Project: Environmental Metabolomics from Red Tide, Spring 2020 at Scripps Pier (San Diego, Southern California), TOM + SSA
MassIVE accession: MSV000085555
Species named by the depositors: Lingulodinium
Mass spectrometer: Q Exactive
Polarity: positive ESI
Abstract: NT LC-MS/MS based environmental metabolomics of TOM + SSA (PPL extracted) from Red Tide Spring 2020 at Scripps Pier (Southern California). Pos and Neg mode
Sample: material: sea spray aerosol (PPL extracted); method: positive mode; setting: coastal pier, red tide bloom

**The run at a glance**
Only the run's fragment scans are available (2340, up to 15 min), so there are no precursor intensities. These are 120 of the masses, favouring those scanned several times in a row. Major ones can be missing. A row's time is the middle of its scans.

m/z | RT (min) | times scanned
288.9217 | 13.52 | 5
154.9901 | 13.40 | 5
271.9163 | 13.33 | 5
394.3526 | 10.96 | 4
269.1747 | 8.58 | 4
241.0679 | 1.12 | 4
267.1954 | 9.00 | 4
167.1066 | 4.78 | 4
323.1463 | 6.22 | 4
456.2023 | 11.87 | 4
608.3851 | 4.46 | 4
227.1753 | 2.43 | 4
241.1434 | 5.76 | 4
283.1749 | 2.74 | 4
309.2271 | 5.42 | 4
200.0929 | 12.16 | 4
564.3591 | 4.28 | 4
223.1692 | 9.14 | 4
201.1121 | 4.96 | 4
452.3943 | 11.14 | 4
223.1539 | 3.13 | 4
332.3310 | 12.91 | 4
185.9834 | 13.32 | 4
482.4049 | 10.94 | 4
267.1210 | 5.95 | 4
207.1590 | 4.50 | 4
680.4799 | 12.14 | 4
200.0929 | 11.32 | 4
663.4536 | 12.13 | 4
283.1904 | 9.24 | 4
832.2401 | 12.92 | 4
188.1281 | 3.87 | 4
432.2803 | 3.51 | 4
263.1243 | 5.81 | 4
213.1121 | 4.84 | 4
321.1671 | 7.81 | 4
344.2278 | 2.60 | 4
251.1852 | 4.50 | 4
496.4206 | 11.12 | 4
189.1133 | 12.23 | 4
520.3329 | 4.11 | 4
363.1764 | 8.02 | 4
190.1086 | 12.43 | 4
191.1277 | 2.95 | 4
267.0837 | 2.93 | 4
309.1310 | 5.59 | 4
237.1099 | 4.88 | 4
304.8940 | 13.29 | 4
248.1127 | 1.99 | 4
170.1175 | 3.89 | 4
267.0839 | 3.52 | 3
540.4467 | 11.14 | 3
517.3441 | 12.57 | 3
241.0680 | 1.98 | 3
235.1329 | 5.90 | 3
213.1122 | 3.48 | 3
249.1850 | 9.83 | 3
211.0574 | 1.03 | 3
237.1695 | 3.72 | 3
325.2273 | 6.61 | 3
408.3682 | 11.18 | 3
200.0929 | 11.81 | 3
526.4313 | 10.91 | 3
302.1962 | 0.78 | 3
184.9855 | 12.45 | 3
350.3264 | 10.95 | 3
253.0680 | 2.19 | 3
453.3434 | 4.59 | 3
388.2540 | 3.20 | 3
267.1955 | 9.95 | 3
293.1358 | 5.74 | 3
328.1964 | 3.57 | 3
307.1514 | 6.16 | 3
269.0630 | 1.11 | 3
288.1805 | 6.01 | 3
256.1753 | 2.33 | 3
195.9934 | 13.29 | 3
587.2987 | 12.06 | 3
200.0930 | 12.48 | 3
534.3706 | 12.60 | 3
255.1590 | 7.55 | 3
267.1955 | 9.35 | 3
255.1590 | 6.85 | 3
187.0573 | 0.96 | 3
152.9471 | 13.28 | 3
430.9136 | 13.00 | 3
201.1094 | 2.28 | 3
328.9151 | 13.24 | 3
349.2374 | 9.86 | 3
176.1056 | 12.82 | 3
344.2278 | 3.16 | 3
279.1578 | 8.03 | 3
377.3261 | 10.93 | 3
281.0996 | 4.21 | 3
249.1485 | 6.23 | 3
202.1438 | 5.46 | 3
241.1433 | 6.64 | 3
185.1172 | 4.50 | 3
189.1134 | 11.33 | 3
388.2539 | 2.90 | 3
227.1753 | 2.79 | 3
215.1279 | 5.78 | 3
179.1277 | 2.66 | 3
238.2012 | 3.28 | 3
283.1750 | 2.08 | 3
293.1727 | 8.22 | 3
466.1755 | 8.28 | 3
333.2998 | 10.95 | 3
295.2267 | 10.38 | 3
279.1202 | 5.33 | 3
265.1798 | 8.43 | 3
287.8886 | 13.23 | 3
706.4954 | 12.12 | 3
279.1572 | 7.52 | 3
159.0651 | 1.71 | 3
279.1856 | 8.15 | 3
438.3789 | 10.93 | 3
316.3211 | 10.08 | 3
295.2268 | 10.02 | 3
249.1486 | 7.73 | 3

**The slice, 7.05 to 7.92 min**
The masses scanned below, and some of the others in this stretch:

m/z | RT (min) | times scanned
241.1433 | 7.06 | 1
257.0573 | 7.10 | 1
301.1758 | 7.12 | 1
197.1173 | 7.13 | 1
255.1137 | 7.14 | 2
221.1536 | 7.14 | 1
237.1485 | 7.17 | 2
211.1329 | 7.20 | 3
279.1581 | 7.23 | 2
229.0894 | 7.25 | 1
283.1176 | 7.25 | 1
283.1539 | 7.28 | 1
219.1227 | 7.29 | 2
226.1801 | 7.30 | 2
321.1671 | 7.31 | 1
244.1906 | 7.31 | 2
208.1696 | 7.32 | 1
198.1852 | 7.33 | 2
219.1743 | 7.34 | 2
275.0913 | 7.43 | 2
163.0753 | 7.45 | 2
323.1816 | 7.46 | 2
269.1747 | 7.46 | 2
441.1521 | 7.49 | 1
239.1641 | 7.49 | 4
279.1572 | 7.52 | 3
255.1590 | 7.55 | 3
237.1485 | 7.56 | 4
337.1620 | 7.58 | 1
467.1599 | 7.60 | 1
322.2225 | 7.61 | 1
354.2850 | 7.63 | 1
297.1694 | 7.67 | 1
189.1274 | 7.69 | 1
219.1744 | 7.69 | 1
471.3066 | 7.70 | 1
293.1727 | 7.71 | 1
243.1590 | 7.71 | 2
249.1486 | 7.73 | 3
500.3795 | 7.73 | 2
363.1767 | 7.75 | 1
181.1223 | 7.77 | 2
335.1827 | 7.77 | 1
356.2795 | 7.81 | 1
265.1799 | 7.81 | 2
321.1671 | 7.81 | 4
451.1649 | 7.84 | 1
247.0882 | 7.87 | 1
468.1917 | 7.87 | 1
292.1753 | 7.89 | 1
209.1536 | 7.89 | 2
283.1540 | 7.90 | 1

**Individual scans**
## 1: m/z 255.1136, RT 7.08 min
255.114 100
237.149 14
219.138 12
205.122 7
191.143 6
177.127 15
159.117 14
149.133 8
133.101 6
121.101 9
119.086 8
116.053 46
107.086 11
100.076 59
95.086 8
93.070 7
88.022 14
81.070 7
Neutral losses: HCl to 219.138. Fragments with one fitting formula: 159.117 C12H15+, 149.133 C11H17+, 119.086 C9H11+, 107.086 C8H11+, 100.076 C5H10NO+, 95.086 C7H11+, 93.070 C7H9+, 81.070 C6H9+. No confident formula. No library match.

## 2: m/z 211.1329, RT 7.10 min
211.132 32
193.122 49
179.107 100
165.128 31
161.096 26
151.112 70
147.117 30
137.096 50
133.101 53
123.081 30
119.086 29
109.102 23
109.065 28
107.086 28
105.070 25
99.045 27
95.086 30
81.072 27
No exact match. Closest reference: Methyl jasmonate, CCC=CCC1C(=O)CCC1CC(=O)OC ([M+H]+ 225.1485), shifted by -14.0157 (-CH2). That gives C12H18O3 ([M+H]+). Probably one CH2 fewer (demethylated form or lower homolog); the site is not known. The formula is firmer than the structure.
Assigned peaks: 211.132: precursor | 193.122: C12H17O2+ (H2O lost) | 179.107: C11H15O2+ (CH4O lost) | 165.128: C11H17O+ (CH2O2 lost) | 161.096: C11H13O+ | 151.112: C10H15O+ (C2H4O2 lost) | 147.117: C11H15+ (CH2O2 + H2O lost) | 119.086: C9H11+ (C3H8O3 lost) | 109.102: C8H13+ (C4H6O3 lost) | 109.065: C7H9O+ (C5H10O2 lost) | 107.086: C8H11+ (C4H8O3 lost) | 105.070: C8H9+ (C4H10O3 lost) | 95.086: C7H11+ (C5H8O3 lost)

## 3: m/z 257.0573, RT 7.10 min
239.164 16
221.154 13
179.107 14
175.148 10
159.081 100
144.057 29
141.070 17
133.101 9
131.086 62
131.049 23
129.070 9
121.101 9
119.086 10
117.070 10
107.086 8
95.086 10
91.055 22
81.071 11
Neutral losses: H3PO4 to 159.081. Candidate ion formulas, none certain: C11H14O5P+ 0.64; C12H14ClO4+ 0.11. If right, neutral C11H13O5P, [M+H]+. Under C11H14O5P+: fragments: 159.081 C11H11O+, 141.070 C11H9+, 131.086 C10H11+, 131.049 C9H7O+, 129.070 C10H9+, 119.086 C9H11+, 117.070 C9H9+, 107.086 C8H11+, 95.086 C7H11+, 91.055 C7H7+, 81.071 C6H9+. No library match.

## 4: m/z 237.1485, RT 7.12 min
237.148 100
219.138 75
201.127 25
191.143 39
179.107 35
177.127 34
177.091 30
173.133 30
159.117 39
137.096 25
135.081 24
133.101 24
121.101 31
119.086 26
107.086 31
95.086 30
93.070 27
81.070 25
Composition C14H21O3+; not identified further. Confidence 1.00.
Assigned peaks: 237.148: precursor | 219.138: C14H19O2+ (H2O lost) | 201.127: C14H17O+ (2 H2O lost) | 191.143: C13H19O+ (CH2O2 lost) | 179.107: C11H15O2+ (C3H6O lost) | 177.127: C12H17O+ (C2H4O2 lost) | 177.091: C11H13O2+ (C3H8O lost) | 173.133: C13H17+ (CH2O2 + H2O lost) | 159.117: C12H15+ (C2H6O3 lost) | 119.086: C9H11+ (C5H10O3 lost) | 107.086: C8H11+ (C6H10O3 lost) | 95.086: C7H11+ (C7H10O3 lost) | 93.070: C7H9+ (C7H12O3 lost) | 81.070: C6H9+ (C8H12O3 lost)

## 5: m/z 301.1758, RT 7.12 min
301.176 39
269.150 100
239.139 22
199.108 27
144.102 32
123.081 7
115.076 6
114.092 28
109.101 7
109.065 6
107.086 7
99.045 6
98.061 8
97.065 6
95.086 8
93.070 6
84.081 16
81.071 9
C14H25N2O5+; most likely C14H24N2O5 as [M+H]+. No structure assigned. Confidence 0.84.
Assigned peaks: 301.176: precursor | 269.150: C13H21N2O4+ (CH4O lost) | 239.139: C12H19N2O3+ (C2H6O2 lost) | 199.108: C9H15N2O3+ (C5H10O2 lost) | 144.102: C7H14NO2+ (C7H11NO3 lost) | 115.076: C6H11O2+ (C8H14N2O3 lost) | 114.092: C6H12NO+ (C8H13NO4 lost) | 109.101: C8H13+ (C6H12N2O5 lost) | 109.065: C7H9O+ (C7H16N2O4 lost) | 107.086: C8H11+ (C6H14N2O5 lost) | 99.045: C5H7O2+ | 98.061: C5H8NO+ | 97.065: C6H9O+ | 95.086: C7H11+ | 93.070: C7H9+ | 84.081: C5H10N+ | 81.071: C6H9+

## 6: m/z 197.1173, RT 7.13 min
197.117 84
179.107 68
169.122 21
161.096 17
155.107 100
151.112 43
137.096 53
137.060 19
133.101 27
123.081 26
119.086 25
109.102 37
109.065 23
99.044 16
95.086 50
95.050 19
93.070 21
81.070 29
C11H17O3+; most likely C11H16O3 as [M+H]+. No structure assigned. Confidence 0.76.
Assigned peaks: 197.117: precursor | 179.107: C11H15O2+ (H2O lost) | 169.122: C10H17O2+ (CO lost) | 161.096: C11H13O+ (2 H2O lost) | 155.107: C9H15O2+ (C2H2O lost) | 151.112: C10H15O+ (CH2O2 lost) | 137.060: C8H9O2+ (C3H8O lost) | 119.086: C9H11+ (C2H6O3 lost) | 109.102: C8H13+ (C3H4O3 lost) | 109.065: C7H9O+ (C4H8O2 lost) | 99.044: C5H7O2+ (C6H10O lost) | 95.086: C7H11+ (C4H6O3 lost) | 95.050: C6H7O+ (C5H10O2 lost) | 93.070: C7H9+ (C4H8O3 lost) | 81.070: C6H9+ (C5H8O3 lost)
Possible structures for C11H16O3 [M+H]+ (probability): 14% Loliolide, CC1(C)CC(O)CC2(C)OC(=O)C=C12 | 86% none of these

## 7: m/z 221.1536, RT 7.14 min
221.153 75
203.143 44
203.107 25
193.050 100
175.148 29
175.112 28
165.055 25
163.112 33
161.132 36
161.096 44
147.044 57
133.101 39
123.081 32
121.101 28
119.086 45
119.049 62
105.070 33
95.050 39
Composition C14H21O2+; not identified further. Confidence 1.00.
Assigned peaks: 221.153: precursor | 203.143: C14H19O+ (H2O lost) | 175.148: C13H19+ (CH2O2 lost) | 175.112: C12H15O+ (C2H6O lost) | 163.112: C11H15O+ (C3H6O lost) | 161.132: C12H17+ (C2H4O2 lost) | 161.096: C11H13O+ (C3H8O lost) | 119.086: C9H11+ (C5H10O2 lost) | 119.049: C8H7O+ (C6H14O lost) | 105.070: C8H9+ (C6H12O2 lost) | 95.050: C6H7O+ (C8H14O lost)

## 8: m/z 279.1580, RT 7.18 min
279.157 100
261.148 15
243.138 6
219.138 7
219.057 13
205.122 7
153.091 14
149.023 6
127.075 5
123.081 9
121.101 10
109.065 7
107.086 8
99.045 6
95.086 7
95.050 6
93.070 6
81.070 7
Neutral losses: H2O to 261.148, 2 H2O to 243.138, C2H4O2 to 219.138. Fragments with one fitting formula: 149.023 C8H5O3+, 127.075 C7H11O2+, 109.065 C7H9O+, 107.086 C8H11+, 99.045 C5H7O2+, 95.086 C7H11+, 95.050 C6H7O+, 93.070 C7H9+, 81.070 C6H9+. Commonly read as 149.023 (phthalate), though other structures fit. No confident formula. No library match.

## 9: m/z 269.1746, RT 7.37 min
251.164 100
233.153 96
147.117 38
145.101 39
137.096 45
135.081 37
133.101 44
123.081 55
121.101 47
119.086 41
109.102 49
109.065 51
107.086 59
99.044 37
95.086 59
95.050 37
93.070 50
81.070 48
Composition C15H25O4+; not identified further. Confidence 1.00.
Assigned peaks: 251.164: C15H23O3+ (H2O lost) | 233.153: C15H21O2+ (2 H2O lost) | 147.117: C11H15+ (C4H10O4 lost) | 145.101: C11H13+ | 119.086: C9H11+ (C6H14O4 lost) | 109.102: C8H13+ (C7H12O4 lost) | 109.065: C7H9O+ (C8H16O3 lost) | 107.086: C8H11+ (C7H14O4 lost) | 99.044: C5H7O2+ (C10H18O2 lost) | 95.086: C7H11+ (C8H14O4 lost) | 95.050: C6H7O+ (C9H18O3 lost) | 93.070: C7H9+ (C8H16O4 lost) | 81.070: C6H9+ (C9H16O4 lost)

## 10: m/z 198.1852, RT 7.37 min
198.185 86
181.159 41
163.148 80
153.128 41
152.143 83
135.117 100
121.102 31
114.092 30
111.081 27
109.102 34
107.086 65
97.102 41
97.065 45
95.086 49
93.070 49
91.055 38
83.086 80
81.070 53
C12H24NO+; most likely C12H23NO as [M+H]+. No structure assigned. Confidence 0.91.
Assigned peaks: 198.185: precursor | 181.159: C12H21O+ (NH3 lost) | 163.148: C12H19+ (H2O + NH3 lost) | 153.128: C10H17O+ (C2H7N lost) | 152.143: C10H18N+ (C2H6O lost) | 135.117: C10H15+ | 114.092: C6H12NO+ (C6H12 lost) | 111.081: C7H11O+ (C5H13N lost) | 109.102: C8H13+ (C4H11NO lost) | 107.086: C8H11+ | 97.102: C7H13+ (C5H11NO lost) | 97.065: C6H9O+ (C6H15N lost) | 95.086: C7H11+ (C5H13NO lost) | 93.070: C7H9+ | 91.055: C7H7+ | 83.086: C6H11+ (C6H13NO lost) | 81.070: C6H9+ (C6H15NO lost)

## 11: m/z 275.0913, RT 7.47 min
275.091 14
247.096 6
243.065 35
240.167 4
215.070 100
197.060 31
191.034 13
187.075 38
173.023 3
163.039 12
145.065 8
Composition C15H15O5+; not identified further. Confidence 1.00.
Assigned peaks: 275.091: precursor | 247.096: C14H15O4+ (CO lost) | 243.065: C14H11O4+ (CH4O lost) | 215.070: C13H11O3+ (C2H4O2 lost) | 197.060: C13H9O2+ (C2H6O3 lost) | 191.034: C10H7O4+ (C5H8O lost) | 187.075: C12H11O2+ (C3H4O3 lost) | 163.039: C9H7O3+ (C6H8O2 lost) | 145.065: C10H9O+ (C5H6O4 lost)

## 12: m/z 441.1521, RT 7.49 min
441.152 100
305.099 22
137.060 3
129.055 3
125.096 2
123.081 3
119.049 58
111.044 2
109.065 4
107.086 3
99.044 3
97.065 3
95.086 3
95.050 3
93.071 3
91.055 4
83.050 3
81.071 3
C22H26NaO8+; most likely C22H26O8 as [M+Na]+. No structure assigned. Confidence 0.91. Class: Benzene and substituted derivatives.
Assigned peaks: 441.152: precursor | 305.099: C14H18NaO6+ (C8H8O2 lost) | 137.060: C8H9O2+ | 129.055: C6H9O3+ | 119.049: C8H7O+ | 111.044: C6H7O2+ | 109.065: C7H9O+ | 107.086: C8H11+ | 99.044: C5H7O2+ | 97.065: C6H9O+ | 95.086: C7H11+ | 95.050: C6H7O+ | 93.071: C7H9+ | 91.055: C7H7+ | 83.050: C5H7O+ | 81.071: C6H9+

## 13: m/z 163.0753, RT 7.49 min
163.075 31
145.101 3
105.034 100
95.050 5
Composition C10H11O2+; not identified further. Confidence 1.00.
Assigned peaks: 163.075: precursor | 105.034: C7H5O+ (C3H6O lost) | 95.050: C6H7O+ (C4H4O lost)

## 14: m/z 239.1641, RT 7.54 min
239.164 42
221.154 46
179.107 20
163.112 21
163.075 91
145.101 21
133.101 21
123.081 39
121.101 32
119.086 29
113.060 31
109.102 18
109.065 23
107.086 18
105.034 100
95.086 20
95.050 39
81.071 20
C14H23O3+; most likely C14H22O3 as [M+H]+. No structure assigned. Confidence 0.81.
Assigned peaks: 239.164: precursor | 221.154: C14H21O2+ (H2O lost) | 179.107: C11H15O2+ (C3H8O lost) | 163.112: C11H15O+ (C3H8O2 lost) | 145.101: C11H13+ | 119.086: C9H11+ (C5H12O3 lost) | 113.060: C6H9O2+ (C8H14O lost) | 109.102: C8H13+ (C6H10O3 lost) | 109.065: C7H9O+ (C7H14O2 lost) | 107.086: C8H11+ (C6H12O3 lost) | 105.034: C7H5O+ | 95.086: C7H11+ (C7H12O3 lost) | 95.050: C6H7O+ (C8H16O2 lost) | 81.071: C6H9+ (C8H14O3 lost)

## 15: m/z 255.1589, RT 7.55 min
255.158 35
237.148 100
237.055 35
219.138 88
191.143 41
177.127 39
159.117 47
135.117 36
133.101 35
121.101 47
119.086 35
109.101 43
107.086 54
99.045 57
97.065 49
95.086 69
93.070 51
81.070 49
C14H23O4+; most likely C14H22O4 as [M+H]+. No structure assigned. Confidence 0.78.
Assigned peaks: 255.158: precursor | 237.148: C14H21O3+ (H2O lost) | 219.138: C14H19O2+ (2 H2O lost) | 191.143: C13H19O+ (CH2O2 + H2O lost) | 177.127: C12H17O+ (C2H6O3 lost) | 159.117: C12H15+ | 135.117: C10H15+ (C4H8O4 lost) | 119.086: C9H11+ (C5H12O4 lost) | 109.101: C8H13+ (C6H10O4 lost) | 107.086: C8H11+ (C6H12O4 lost) | 99.045: C5H7O2+ (C9H16O2 lost) | 97.065: C6H9O+ (C8H14O3 lost) | 95.086: C7H11+ (C7H12O4 lost) | 93.070: C7H9+ (C7H14O4 lost) | 81.070: C6H9+ (C8H14O4 lost)

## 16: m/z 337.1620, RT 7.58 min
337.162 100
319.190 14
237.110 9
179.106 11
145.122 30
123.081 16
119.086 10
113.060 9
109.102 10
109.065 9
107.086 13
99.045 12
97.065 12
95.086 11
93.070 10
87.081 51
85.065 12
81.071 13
Composition C16H26NaO6+; not identified further. This ion alone may not settle the call. Confidence 0.93.
Assigned peaks: 337.162: precursor | 237.110: C11H18NaO4+ (C5H8O2 lost) | 145.122: C8H17O2+ (C8H9NaO4 lost) | 119.086: C9H11+ | 113.060: C6H9O2+ | 109.102: C8H13+ | 109.065: C7H9O+ | 107.086: C8H11+ | 99.045: C5H7O2+ | 97.065: C6H9O+ | 95.086: C7H11+ | 93.070: C7H9+ | 87.081: C5H11O+ | 85.065: C5H9O+ | 81.071: C6H9+

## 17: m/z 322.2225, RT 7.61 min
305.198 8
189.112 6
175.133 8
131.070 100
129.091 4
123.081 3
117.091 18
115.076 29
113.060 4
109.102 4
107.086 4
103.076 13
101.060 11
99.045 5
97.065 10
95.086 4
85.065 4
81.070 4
C15H32NO6+; most likely C15H28O6 as [M+NH4]+. No structure assigned. Confidence 0.98.
Assigned peaks: 189.112: C9H17O4+ (C6H15NO2 lost) | 175.133: C9H19O3+ (C6H13NO3 lost) | 131.070: C6H11O3+ (C9H21NO3 lost) | 117.091: C6H13O2+ | 115.076: C6H11O2+ | 103.076: C5H11O2+ | 101.060: C5H9O2+ | 99.045: C5H7O2+ | 97.065: C6H9O+ | 85.065: C5H9O+ | 81.070: C6H9+

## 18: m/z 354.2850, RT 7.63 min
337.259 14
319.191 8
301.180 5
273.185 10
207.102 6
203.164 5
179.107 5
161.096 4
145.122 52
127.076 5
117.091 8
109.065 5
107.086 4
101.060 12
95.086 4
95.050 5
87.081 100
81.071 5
C17H40NO6+; most likely C17H36O6 as [M+NH4]+. No structure assigned. Confidence 0.90. Class: Organooxygen compounds.
Assigned peaks: 337.259: C17H37O6+ (NH3 lost) | 179.107: C11H15O2+ | 161.096: C11H13O+ | 145.122: C8H17O2+ | 127.076: C7H11O2+ | 117.091: C6H13O2+ | 109.065: C7H9O+ | 107.086: C8H11+ | 101.060: C5H9O2+ | 95.086: C7H11+ | 95.050: C6H7O+ | 87.081: C5H11O+ | 81.071: C6H9+
Possible structures for C17H36O6 [M+NH4]+ (probability): 49% CCOCC(C)OCC(C)OCC(C)OCC(C)OCC(C)O | 7% CCOC(C)COC(C)COC(C)COC(C)COC(C)CO | 44% none of these

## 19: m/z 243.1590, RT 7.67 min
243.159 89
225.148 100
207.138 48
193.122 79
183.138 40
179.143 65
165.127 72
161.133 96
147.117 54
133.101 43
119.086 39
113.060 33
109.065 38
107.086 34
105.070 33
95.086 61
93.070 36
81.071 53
C13H23O4+; most likely C13H22O4 as [M+H]+. No structure assigned. Confidence 0.92.
Assigned peaks: 243.159: precursor | 225.148: C13H21O3+ (H2O lost) | 207.138: C13H19O2+ (2 H2O lost) | 193.122: C12H17O2+ | 183.138: C11H19O2+ (C2H4O2 lost) | 179.143: C12H19O+ (CH2O2 + H2O lost) | 165.127: C11H17O+ (C2H6O3 lost) | 161.133: C12H17+ | 147.117: C11H15+ | 119.086: C9H11+ | 113.060: C6H9O2+ (C7H14O2 lost) | 109.065: C7H9O+ (C6H14O3 lost) | 107.086: C8H11+ (C5H12O4 lost) | 105.070: C8H9+ | 95.086: C7H11+ (C6H12O4 lost) | 93.070: C7H9+ (C6H14O4 lost) | 81.071: C6H9+ (C7H14O4 lost)

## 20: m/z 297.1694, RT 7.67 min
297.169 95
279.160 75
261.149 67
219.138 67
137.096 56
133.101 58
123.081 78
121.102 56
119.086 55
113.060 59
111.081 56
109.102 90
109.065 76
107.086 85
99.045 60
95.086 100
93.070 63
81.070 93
Composition C16H25O5+; not identified further. Confidence 1.00.
Assigned peaks: 297.169: precursor | 279.160: C16H23O4+ (H2O lost) | 261.149: C16H21O3+ (2 H2O lost) | 219.138: C14H19O2+ (C2H6O3 lost) | 119.086: C9H11+ (C7H14O5 lost) | 113.060: C6H9O2+ (C10H16O3 lost) | 111.081: C7H11O+ (C9H14O4 lost) | 109.102: C8H13+ (C8H12O5 lost) | 109.065: C7H9O+ (C9H16O4 lost) | 107.086: C8H11+ (C8H14O5 lost) | 99.045: C5H7O2+ (C11H18O3 lost) | 95.086: C7H11+ | 93.070: C7H9+ | 81.070: C6H9+

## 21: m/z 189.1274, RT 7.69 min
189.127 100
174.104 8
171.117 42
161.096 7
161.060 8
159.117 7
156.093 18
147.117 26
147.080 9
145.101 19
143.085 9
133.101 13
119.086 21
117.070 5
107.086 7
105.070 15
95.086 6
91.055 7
Composition C13H17O+; not identified further. Confidence 1.00.
Assigned peaks: 189.127: precursor | 174.104: C12H14O+• | 171.117: C13H15+ (H2O lost) | 161.096: C11H13O+ (C2H4 lost) | 159.117: C12H15+ (CH2O lost) | 156.093: C12H12+• | 147.117: C11H15+ (C2H2O lost) | 147.080: C10H11O+ (C3H6 lost) | 145.101: C11H13+ (C2H4O lost) | 143.085: C11H11+ (C2H6O lost) | 119.086: C9H11+ (C4H6O lost) | 117.070: C9H9+ (C4H8O lost) | 107.086: C8H11+ (C5H6O lost) | 105.070: C8H9+ (C5H8O lost) | 95.086: C7H11+ (C6H6O lost) | 91.055: C7H7+ (C6H10O lost)

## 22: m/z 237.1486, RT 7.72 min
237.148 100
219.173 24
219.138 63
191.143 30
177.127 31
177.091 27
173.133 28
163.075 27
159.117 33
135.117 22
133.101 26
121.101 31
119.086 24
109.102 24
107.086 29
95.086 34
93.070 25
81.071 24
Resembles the [M+H]+ spectrum of 6-Oxocativic acid (CC1=CC(=O)C2C(C)(C)CCCC2(C)C1CCC(C)CC(=O)O, m/z 321.2424); the precursor differs by -C6H12. Likely C14H20O3, observed as [M+H]+. The scaffold is a hypothesis.
Assigned peaks: 237.148: precursor | 219.138: C14H19O2+ (H2O lost) | 191.143: C13H19O+ (CH2O2 lost) | 177.127: C12H17O+ (C2H4O2 lost) | 173.133: C13H17+ (CH2O2 + H2O lost) | 163.075: C10H11O2+ (C4H10O lost) | 159.117: C12H15+ (C2H6O3 lost) | 135.117: C10H15+ (C4H6O3 lost) | 119.086: C9H11+ (C5H10O3 lost) | 109.102: C8H13+ (C6H8O3 lost) | 107.086: C8H11+ (C6H10O3 lost) | 95.086: C7H11+ (C7H10O3 lost) | 93.070: C7H9+ (C7H12O3 lost) | 81.071: C6H9+ (C8H12O3 lost)

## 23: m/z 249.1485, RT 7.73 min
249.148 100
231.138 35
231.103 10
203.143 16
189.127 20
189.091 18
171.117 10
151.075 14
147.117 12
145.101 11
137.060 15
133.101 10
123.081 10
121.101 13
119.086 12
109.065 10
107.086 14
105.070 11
C15H21O3+; most likely C15H20O3 as [M+H]+. No structure assigned. Confidence 0.81. Class: Prenol lipids.
Assigned peaks: 249.148: precursor | 231.138: C15H19O2+ (H2O lost) | 203.143: C14H19O+ (CH2O2 lost) | 189.127: C13H17O+ (C2H4O2 lost) | 189.091: C12H13O2+ (C3H8O lost) | 171.117: C13H15+ (C2H6O3 lost) | 151.075: C9H11O2+ (C6H10O lost) | 147.117: C11H15+ (C4H6O3 lost) | 145.101: C11H13+ (C4H8O3 lost) | 137.060: C8H9O2+ (C7H12O lost) | 119.086: C9H11+ (C6H10O3 lost) | 109.065: C7H9O+ (C8H12O2 lost) | 107.086: C8H11+ (C7H10O3 lost) | 105.070: C8H9+ (C7H12O3 lost)

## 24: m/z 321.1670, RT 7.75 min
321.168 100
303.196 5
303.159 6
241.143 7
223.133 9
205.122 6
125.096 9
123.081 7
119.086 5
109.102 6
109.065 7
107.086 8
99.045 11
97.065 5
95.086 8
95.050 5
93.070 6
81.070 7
C16H26NaO5+; most likely C16H26O5 as [M+Na]+. No structure assigned. Confidence 0.93.
Assigned peaks: 321.168: precursor | 223.133: C13H19O3+ (C3H7NaO2 lost) | 205.122: C13H17O2+ | 125.096: C8H13O+ (C8H13NaO4 lost) | 119.086: C9H11+ | 109.102: C8H13+ | 109.065: C7H9O+ | 107.086: C8H11+ | 99.045: C5H7O2+ | 97.065: C6H9O+ | 95.086: C7H11+ | 95.050: C6H7O+ | 93.070: C7H9+ | 81.070: C6H9+

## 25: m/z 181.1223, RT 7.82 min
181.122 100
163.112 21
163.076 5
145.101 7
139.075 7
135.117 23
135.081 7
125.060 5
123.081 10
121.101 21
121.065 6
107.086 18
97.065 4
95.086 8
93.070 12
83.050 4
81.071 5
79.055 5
Tentative: Dihydroactinidiolide (C11H16O2, [M+H]+), CC1(C)CCCC2(C)OC(=O)C=C12, or a close isomer. (Organoheterocyclic compounds / Benzofurans).
Assigned peaks: 181.122: precursor | 163.112: C11H15O+ (H2O lost) | 145.101: C11H13+ (2 H2O lost) | 139.075: C8H11O2+ (C3H6 lost) | 135.117: C10H15+ (CH2O2 lost) | 125.060: C7H9O2+ (C4H8 lost) | 121.065: C8H9O+ (C3H8O lost) | 107.086: C8H11+ (C3H6O2 lost) | 97.065: C6H9O+ (C5H8O lost) | 95.086: C7H11+ (C4H6O2 lost) | 93.070: C7H9+ (C4H8O2 lost) | 81.071: C6H9+ (C5H8O2 lost) | 79.055: C6H7+ (C5H10O2 lost)

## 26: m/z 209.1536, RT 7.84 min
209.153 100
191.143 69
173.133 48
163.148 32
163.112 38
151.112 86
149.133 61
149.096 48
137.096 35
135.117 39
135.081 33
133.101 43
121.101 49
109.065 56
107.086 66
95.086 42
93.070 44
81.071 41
Composition C13H21O2+; not identified further. Confidence 1.00.
Assigned peaks: 209.153: precursor | 191.143: C13H19O+ (H2O lost) | 173.133: C13H17+ (2 H2O lost) | 163.148: C12H19+ (CH2O2 lost) | 163.112: C11H15O+ (C2H6O lost) | 151.112: C10H15O+ (C3H6O lost) | 149.133: C11H17+ (C2H4O2 lost) | 149.096: C10H13O+ (C3H8O lost) | 135.117: C10H15+ (C3H6O2 lost) | 109.065: C7H9O+ (C6H12O lost) | 107.086: C8H11+ (C5H10O2 lost) | 95.086: C7H11+ (C6H10O2 lost) | 93.070: C7H9+ (C6H12O2 lost) | 81.071: C6H9+ (C7H12O2 lost)

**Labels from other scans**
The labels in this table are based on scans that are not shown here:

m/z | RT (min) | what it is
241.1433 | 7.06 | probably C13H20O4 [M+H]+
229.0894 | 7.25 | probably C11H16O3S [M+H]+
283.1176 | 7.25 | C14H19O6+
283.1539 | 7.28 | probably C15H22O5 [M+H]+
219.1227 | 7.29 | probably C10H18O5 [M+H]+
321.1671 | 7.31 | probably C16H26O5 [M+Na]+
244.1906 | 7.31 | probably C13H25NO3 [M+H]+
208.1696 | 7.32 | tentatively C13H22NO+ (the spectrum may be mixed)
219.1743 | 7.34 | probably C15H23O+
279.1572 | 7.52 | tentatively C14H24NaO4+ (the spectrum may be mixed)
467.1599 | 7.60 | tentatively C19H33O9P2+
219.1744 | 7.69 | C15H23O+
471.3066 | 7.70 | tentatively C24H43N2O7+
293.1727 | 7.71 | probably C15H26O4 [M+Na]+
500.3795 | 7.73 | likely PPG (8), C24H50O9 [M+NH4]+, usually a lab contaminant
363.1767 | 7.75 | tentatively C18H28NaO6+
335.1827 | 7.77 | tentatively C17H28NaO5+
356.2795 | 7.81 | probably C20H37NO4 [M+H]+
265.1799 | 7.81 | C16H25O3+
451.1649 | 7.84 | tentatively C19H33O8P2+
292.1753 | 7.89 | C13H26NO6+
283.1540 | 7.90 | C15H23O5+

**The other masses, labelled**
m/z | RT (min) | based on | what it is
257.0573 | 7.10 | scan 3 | not assigned
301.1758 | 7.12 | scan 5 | probably C14H24N2O5 [M+H]+
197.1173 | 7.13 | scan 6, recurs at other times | probably C11H16O3 [M+H]+ (perhaps background, or a peak's tail)
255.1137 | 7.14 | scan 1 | not assigned
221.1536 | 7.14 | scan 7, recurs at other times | C14H21O2+ (perhaps background, or a peak's tail)
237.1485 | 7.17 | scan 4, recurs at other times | C14H21O3+ (perhaps background, or a peak's tail)
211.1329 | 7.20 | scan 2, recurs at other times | probably C12H18O3 [M+H]+ (perhaps background, or a peak's tail)
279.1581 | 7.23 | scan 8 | not assigned
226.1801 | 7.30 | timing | probably [M+H-H2O]+ of the molecule that gives 244.1906 (C13H25NO3)
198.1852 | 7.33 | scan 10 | probably C12H23NO [M+H]+
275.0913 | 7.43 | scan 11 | C15H15O5+
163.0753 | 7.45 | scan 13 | C10H11O2+
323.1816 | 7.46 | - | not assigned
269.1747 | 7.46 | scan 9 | C15H25O4+
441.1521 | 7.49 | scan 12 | probably C22H26O8 [M+Na]+
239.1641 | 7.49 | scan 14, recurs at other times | probably C14H22O3 [M+H]+ (perhaps background, or a peak's tail)
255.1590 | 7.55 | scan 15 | probably C14H22O4 [M+H]+
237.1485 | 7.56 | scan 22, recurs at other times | probably C14H20O3 [M+H]+ (perhaps background, or a peak's tail)
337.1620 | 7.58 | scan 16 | probably C16H26NaO6+
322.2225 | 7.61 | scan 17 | probably C15H28O6 [M+NH4]+
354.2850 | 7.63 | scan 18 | probably C17H36O6 [M+NH4]+
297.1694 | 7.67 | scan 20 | C16H25O5+
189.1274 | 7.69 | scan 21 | C13H17O+
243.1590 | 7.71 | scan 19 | probably C13H22O4 [M+H]+
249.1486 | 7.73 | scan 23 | probably C15H20O3 [M+H]+
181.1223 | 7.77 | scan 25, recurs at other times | tentatively Dihydroactinidiolide or an isomer, C11H16O2 [M+H]+ (perhaps background, or a peak's tail)
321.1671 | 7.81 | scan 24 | probably C16H26O5 [M+Na]+
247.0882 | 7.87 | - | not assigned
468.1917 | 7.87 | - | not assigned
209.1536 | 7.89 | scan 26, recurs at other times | C13H21O2+ (perhaps background, or a peak's tail)

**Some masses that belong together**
- At 7.31 min, 2 masses probably come from one molecule, C13H25NO3: 244.1906 [M+H]+ and 226.1801 [M+H-H2O]+.